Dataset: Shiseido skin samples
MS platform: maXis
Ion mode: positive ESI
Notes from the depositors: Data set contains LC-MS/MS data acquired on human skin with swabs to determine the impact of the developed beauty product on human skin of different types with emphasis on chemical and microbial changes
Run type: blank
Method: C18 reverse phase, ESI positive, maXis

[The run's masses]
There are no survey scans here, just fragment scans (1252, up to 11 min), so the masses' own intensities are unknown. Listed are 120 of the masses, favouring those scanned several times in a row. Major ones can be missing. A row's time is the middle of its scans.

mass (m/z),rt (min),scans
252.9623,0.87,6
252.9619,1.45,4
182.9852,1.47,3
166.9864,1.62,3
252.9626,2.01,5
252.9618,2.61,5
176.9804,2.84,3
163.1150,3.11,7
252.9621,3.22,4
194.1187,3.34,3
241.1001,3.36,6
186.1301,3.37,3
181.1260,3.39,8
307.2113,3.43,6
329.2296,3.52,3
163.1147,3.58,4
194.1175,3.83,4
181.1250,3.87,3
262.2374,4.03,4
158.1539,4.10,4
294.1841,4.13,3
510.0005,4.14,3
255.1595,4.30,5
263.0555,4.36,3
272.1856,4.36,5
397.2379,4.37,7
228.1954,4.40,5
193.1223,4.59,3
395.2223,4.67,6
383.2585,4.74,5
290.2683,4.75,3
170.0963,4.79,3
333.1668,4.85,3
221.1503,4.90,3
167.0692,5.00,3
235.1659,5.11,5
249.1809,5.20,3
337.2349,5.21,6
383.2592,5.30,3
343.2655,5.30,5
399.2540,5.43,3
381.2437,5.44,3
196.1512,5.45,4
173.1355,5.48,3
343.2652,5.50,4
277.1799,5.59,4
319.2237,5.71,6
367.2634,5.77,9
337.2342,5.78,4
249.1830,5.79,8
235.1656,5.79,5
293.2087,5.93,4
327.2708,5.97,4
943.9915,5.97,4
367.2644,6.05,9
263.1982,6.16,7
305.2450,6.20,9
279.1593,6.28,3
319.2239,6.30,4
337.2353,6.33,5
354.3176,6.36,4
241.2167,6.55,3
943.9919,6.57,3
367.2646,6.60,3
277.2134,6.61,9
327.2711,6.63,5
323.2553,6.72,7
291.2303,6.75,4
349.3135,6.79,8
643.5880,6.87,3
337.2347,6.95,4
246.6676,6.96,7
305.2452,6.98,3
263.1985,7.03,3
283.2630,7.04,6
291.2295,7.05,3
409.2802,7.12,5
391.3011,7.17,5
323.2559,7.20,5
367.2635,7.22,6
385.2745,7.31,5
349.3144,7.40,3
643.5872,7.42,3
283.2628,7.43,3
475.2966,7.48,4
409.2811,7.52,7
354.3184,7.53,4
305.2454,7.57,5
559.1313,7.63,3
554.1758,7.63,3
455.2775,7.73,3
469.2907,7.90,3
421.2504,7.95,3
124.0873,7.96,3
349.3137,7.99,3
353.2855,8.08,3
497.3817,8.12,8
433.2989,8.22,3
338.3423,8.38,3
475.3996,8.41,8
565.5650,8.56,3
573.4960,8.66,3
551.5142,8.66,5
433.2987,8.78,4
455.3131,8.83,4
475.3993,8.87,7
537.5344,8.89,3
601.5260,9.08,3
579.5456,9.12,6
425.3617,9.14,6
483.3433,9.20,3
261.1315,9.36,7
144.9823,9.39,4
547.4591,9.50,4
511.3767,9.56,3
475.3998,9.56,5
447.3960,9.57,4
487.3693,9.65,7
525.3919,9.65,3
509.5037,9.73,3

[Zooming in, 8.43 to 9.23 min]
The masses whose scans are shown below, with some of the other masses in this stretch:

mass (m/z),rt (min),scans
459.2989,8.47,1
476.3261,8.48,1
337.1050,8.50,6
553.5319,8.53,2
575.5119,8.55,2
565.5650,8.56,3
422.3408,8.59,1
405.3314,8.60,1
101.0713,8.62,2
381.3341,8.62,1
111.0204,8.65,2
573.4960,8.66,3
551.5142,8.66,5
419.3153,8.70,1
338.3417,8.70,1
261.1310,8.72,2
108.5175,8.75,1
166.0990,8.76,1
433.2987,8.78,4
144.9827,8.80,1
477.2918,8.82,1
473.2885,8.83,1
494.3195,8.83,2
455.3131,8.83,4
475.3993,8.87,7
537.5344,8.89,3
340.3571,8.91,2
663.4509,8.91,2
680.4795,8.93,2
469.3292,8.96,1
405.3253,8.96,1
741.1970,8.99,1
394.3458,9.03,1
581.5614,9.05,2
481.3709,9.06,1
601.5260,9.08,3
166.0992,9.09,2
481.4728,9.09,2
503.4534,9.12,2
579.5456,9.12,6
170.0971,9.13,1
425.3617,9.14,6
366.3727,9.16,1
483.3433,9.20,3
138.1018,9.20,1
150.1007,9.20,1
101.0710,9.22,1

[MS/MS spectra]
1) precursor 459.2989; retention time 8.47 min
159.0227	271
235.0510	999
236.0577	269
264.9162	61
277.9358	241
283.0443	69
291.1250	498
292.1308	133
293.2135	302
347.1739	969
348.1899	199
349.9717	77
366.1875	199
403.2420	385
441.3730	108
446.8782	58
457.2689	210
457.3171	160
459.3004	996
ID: Best ion formula, uncertain: C28H40N2NaO2+.

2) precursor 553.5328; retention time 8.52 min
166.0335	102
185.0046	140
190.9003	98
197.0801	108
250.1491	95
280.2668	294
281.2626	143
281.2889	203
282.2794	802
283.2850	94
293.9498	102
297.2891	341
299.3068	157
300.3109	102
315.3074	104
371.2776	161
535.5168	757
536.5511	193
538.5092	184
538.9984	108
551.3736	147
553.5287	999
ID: Formula candidates: C34H69N2O3+ 0.24.

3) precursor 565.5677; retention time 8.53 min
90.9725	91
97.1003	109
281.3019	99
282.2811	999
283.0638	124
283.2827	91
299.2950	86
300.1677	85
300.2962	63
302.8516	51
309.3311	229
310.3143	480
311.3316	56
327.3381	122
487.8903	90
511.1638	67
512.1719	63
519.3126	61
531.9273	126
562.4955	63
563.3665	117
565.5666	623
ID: [M+H]+ of C36H72N2O2; a weak lead is N-[2-(hexadecanoylamino)ethyl]octadecanamide, CCCCCCCCCCCCCCCCCC(=O)NCCNC(=O)CCCCCCCCCCCCCCC or something close to it. A better scan would help confirm this.
Peak assignments:
m/z 97.1003 C7H13+
m/z 282.2811 C18H36NO+
m/z 299.2950 C19H39O2+
m/z 310.3143 C20H40NO+
m/z 311.3316 C21H43O+
m/z 327.3381 C20H43N2O+
m/z 565.5666 C36H73N2O2+ (precursor)

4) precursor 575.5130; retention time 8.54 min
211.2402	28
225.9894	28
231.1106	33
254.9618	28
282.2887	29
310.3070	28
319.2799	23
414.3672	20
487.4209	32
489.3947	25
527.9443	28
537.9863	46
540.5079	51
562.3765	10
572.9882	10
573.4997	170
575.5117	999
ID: Formula candidates: C36H67N2O3+ 0.17.

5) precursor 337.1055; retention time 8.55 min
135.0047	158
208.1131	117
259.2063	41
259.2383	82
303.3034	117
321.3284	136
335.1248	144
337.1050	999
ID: Best ion formula, uncertain: C18H18NaO5+.

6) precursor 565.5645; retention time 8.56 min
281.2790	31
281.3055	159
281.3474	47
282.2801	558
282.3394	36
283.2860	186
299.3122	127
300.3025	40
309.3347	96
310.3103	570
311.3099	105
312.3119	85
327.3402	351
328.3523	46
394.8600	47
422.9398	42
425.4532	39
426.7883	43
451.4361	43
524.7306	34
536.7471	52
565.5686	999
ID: [M+H]+ of C36H72N2O2; a weak lead is N-[2-(hexadecanoylamino)ethyl]octadecanamide, CCCCCCCCCCCCCCCCCC(=O)NCCNC(=O)CCCCCCCCCCCCCCC or something close to it. A better scan would help confirm this.
Peak assignments:
m/z 282.2801 C18H36NO+
m/z 310.3103 C20H40NO+
m/z 327.3402 C20H43N2O+
m/z 565.5686 C36H73N2O2+ (precursor)

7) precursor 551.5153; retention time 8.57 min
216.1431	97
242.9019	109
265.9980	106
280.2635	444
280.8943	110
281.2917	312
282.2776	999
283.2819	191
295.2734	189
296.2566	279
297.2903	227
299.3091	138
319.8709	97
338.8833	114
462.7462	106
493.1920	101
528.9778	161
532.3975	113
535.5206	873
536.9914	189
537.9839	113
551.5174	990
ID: Formula candidates: C34H67N2O3+ 0.25.

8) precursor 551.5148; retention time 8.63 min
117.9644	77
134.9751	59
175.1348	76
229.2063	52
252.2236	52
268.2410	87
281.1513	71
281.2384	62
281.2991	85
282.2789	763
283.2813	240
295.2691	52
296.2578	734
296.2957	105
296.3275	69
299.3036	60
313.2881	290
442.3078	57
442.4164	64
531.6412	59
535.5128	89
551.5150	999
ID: Formula candidates: C34H67N2O3+ 0.34.

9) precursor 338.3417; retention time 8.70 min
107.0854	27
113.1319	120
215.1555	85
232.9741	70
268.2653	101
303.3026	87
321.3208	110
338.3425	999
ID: Best ion formula, uncertain: C22H44NO+.
Peak assignments:
m/z 107.0854 C8H11+
m/z 113.1319 C8H17+
m/z 268.2653 C17H34NO+ (C5H10 lost)
m/z 303.3026 C22H39+ (H2O + NH3 lost)
m/z 338.3425 C22H44NO+ (precursor)

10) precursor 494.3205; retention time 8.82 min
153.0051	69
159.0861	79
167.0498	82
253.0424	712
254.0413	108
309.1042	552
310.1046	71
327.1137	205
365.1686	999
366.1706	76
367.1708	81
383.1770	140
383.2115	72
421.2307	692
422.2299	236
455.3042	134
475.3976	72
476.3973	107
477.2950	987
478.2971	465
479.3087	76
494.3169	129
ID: Formula candidates: C26H44N3O6+ 0.38. Losses from the precursor: NH3 to 477.2950.

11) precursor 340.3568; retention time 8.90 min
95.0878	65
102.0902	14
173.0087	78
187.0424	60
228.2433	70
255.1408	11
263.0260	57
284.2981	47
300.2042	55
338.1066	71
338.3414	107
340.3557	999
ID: Best ion formula, uncertain: C22H46NO+. The call may need more than this one scan.

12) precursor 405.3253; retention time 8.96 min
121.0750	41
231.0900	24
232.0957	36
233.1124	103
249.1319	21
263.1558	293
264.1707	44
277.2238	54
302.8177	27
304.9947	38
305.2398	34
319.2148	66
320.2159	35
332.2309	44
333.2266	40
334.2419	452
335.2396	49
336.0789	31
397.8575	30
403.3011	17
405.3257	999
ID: Formula candidates: C28H41N2+ 0.11.

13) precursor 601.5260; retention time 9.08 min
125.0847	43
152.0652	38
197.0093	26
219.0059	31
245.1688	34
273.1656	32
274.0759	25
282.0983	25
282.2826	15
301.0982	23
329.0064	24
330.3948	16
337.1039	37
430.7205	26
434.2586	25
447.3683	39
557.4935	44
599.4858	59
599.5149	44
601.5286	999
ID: Best ion formula, uncertain: C36H70N2NaO3+. Another ion of the same compound would help confirm this.

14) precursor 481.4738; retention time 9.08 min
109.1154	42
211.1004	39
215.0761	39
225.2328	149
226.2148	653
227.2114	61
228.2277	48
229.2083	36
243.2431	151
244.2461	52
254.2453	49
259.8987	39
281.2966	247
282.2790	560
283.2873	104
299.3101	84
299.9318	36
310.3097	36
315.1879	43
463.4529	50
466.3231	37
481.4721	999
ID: C30H61N2O2+; most likely C30H60N2O2 as [M+H]+. No structure assigned.
Peak assignments:
m/z 225.2328 C14H29N2+
m/z 226.2148 C14H28NO+
m/z 227.2114 C13H27N2O+
m/z 243.2431 C14H31N2O+
m/z 254.2453 C16H32NO+
m/z 281.2966 C18H37N2+
m/z 282.2790 C18H36NO+
m/z 310.3097 C20H40NO+
m/z 481.4721 C30H61N2O2+ (precursor)
Structure candidates for C30H60N2O2 [M+H]+, most likely first:
CCCCCCCCCCCCCCCC(=O)NCCNC(=O)CCCCCCCCCCC (in silico) 0.18
none of these 0.82

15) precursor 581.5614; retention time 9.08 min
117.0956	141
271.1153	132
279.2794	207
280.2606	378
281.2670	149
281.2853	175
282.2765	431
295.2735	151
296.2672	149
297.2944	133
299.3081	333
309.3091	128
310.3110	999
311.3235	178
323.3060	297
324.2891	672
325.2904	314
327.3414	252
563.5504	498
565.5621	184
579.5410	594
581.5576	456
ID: Formula C36H72N2O3 ([M+H]+), rings plus double bonds: 2. No structure assigned.
Peak assignments:
m/z 279.2794 C18H35N2+
m/z 280.2606 C18H34NO+
m/z 281.2853 C19H37O+
m/z 282.2765 C18H36NO+
m/z 295.2735 C18H35N2O+
m/z 299.3081 C18H39N2O+
m/z 310.3110 C20H40NO+
m/z 323.3060 C20H39N2O+
m/z 324.2891 C20H38NO2+
m/z 563.5504 C36H71N2O2+ (H2O lost)
m/z 581.5576 C36H73N2O3+ (precursor)

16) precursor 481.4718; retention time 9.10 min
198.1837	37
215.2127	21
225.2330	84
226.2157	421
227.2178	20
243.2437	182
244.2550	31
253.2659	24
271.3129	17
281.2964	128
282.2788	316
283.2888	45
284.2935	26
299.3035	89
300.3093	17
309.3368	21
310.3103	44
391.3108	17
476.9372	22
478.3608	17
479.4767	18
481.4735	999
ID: C30H61N2O2+; most likely C30H60N2O2 as [M+H]+. No structure assigned.
Peak assignments:
m/z 198.1837 C12H24NO+
m/z 215.2127 C12H27N2O+
m/z 225.2330 C14H29N2+
m/z 226.2157 C14H28NO+
m/z 243.2437 C14H31N2O+
m/z 253.2659 C16H33N2+
m/z 271.3129 C17H39N2+
m/z 281.2964 C18H37N2+
m/z 282.2788 C18H36NO+
m/z 284.2935 C18H38NO+
m/z 299.3035 C18H39N2O+
m/z 310.3103 C20H40NO+
m/z 481.4735 C30H61N2O2+ (precursor)
Structure candidates for C30H60N2O2 [M+H]+, most likely first:
CCCCCCCCCCCCCCCC(=O)NCCNC(=O)CCCCCCCCCCC (in silico) 0.18
none of these 0.82

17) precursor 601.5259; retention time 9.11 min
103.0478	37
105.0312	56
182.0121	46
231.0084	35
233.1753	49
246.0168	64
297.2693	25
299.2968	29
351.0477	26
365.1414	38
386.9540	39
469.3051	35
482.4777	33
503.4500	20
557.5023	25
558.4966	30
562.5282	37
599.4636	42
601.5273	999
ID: Best ion formula, uncertain: C36H70N2NaO3+. Another ion of the same compound would help confirm this.

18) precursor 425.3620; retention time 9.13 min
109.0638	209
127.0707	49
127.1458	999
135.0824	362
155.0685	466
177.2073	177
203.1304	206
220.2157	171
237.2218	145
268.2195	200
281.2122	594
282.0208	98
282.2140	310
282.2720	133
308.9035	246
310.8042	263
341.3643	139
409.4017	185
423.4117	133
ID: C26H49O4+; most likely C26H48O4 as [M+H]+. No structure assigned. Some main peaks are unassigned, so the spectrum may be mixed.

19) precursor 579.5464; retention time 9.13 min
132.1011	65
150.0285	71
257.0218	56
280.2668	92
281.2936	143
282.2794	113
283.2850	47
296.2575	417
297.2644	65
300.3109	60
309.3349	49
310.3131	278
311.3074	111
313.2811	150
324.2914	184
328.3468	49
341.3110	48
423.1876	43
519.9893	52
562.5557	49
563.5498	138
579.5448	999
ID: C36H71N2O3+; most likely C36H70N2O3 as [M+H]+. No structure assigned. A better scan would help confirm this.
Peak assignments:
m/z 132.1011 C6H14NO2+
m/z 280.2668 C18H34NO+
m/z 281.2936 C18H37N2+
m/z 282.2794 C18H36NO+
m/z 296.2575 C18H34NO2+
m/z 310.3131 C20H40NO+
m/z 311.3074 C19H39N2O+
m/z 324.2914 C20H38NO2+
m/z 579.5448 C36H71N2O3+ (precursor)
Structure candidates for C36H70N2O3 [M+H]+, most likely first:
CCCCCCCCCCCCCCCC(=O)NCCN(C(C)=O)C(=O)CCCCCCCCCCCCCCC (in silico) 0.10
none of these 0.90

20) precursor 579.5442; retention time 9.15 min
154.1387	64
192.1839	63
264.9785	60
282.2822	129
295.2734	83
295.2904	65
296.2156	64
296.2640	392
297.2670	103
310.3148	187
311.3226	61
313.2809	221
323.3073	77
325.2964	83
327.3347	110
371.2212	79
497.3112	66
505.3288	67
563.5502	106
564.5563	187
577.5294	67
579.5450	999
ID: Best ion formula, uncertain: C36H71N2O3+. A better scan would help confirm this.

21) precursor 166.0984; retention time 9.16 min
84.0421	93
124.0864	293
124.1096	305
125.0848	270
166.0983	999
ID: C8H12N3O+; most likely C8H11N3O as [M+H]+. No structure assigned. A better scan would help confirm this.
Peak assignments:
m/z 124.0864 C6H10N3+ (C2H2O lost)
m/z 166.0983 C8H12N3O+ (precursor)
Structure candidates for C8H11N3O [M+H]+, most likely first:
N-(4,6-dimethylpyrimidin-2-yl)acetamide, CC(=O)Nc1nc(C)cc(C)n1 0.28
N-(2,4-diaminophenyl)acetamide, CC(=O)Nc1ccc(N)cc1N 0.04
none of these 0.68

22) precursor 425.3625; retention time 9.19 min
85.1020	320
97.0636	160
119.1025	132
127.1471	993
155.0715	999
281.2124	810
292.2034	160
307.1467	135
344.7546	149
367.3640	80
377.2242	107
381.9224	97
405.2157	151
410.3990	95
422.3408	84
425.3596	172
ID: [M+H]+ of C26H48O4; a weak lead is DINCH, CC(C)CCCCCCOC(=O)C1CCCCC1C(=O)OCCCCCCC(C)C or something close to it.
Peak assignments:
m/z 85.1020 C6H13+
m/z 97.0636 C6H9O+
m/z 127.1471 C9H19+
m/z 155.0715 C8H11O3+
m/z 281.2124 C17H29O3+
m/z 425.3596 C26H49O4+ (precursor)
Structure candidates for C26H48O4 [M+H]+, most likely first:
DINCH, CC(C)CCCCCCOC(=O)C1CCCCC1C(=O)OCCCCCCC(C)C 0.43
2-O-(7-methyloctyl) 1-O-nonyl cyclohexane-1,2-dicarboxylate, CCCCCCCCCOC(=O)C1CCCCC1C(=O)OCCCCCCC(C)C 0.03
none of these 0.54

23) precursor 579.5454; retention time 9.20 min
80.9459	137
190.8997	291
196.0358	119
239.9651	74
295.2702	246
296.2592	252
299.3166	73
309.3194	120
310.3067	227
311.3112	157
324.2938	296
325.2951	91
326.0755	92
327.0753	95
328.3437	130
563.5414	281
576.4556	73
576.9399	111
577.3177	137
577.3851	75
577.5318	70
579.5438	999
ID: Best ion formula, uncertain: C36H71N2O3+. A better scan would help confirm this. Some main peaks are unassigned, so the spectrum may be mixed.

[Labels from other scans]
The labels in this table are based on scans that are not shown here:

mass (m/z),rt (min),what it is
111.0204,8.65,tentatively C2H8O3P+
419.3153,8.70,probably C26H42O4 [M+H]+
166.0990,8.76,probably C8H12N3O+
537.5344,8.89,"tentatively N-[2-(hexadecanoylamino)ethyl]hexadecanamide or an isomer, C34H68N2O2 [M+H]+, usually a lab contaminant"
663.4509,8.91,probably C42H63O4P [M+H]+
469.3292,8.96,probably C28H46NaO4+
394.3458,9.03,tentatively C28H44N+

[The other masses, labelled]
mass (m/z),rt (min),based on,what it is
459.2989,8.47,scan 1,tentatively C28H40N2NaO2+
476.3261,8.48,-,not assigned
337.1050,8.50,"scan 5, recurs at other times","tentatively C18H18NaO5+ (perhaps background, or a peak's tail)"
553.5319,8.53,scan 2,not assigned
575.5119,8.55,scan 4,not assigned
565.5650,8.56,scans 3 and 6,"tentatively N-[2-(hexadecanoylamino)ethyl]octadecanamide or an isomer, C36H72N2O2 [M+H]+, usually a lab contaminant"
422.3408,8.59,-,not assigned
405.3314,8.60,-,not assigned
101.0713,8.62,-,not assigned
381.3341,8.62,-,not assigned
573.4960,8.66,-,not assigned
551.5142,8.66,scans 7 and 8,not assigned
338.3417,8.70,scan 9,tentatively C22H44NO+
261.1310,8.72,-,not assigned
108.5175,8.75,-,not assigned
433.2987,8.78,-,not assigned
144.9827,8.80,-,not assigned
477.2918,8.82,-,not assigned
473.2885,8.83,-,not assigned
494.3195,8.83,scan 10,not assigned
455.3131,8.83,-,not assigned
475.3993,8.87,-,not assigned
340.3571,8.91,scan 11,tentatively C22H46NO+
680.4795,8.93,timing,probably [M+NH4]+ of the molecule that gives 663.4509 (C42H63O4P)
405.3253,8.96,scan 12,not assigned
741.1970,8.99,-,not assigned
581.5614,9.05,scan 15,probably C36H72N2O3 [M+H]+
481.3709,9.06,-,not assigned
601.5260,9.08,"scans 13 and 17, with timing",probably [M+Na]+ of the molecule that gives 579.5456 (C36H70N2O3)
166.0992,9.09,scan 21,probably C8H11N3O [M+H]+
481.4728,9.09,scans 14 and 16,probably C30H60N2O2 [M+H]+
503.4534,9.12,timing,probably [M+Na]+ of the molecule that gives 481.4728 (C30H60N2O2)
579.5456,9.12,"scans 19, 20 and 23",probably C36H70N2O3 [M+H]+
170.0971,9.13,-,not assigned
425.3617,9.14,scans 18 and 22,"tentatively DINCH or an isomer, C26H48O4 [M+H]+, usually a lab contaminant"
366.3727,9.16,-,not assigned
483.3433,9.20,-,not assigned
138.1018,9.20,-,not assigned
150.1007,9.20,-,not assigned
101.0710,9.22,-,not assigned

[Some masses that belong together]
- At 8.91 min, 2 masses probably come from one molecule, C42H63O4P: 663.4509 [M+H]+ and 680.4795 [M+NH4]+.
- At 9.09 min, 2 masses probably come from one molecule, C30H60N2O2: 481.4728 [M+H]+ and 503.4534 [M+Na]+.
- At 9.12 min, 2 masses probably come from one molecule, C36H70N2O3: 579.5456 [M+H]+ and 601.5260 [M+Na]+.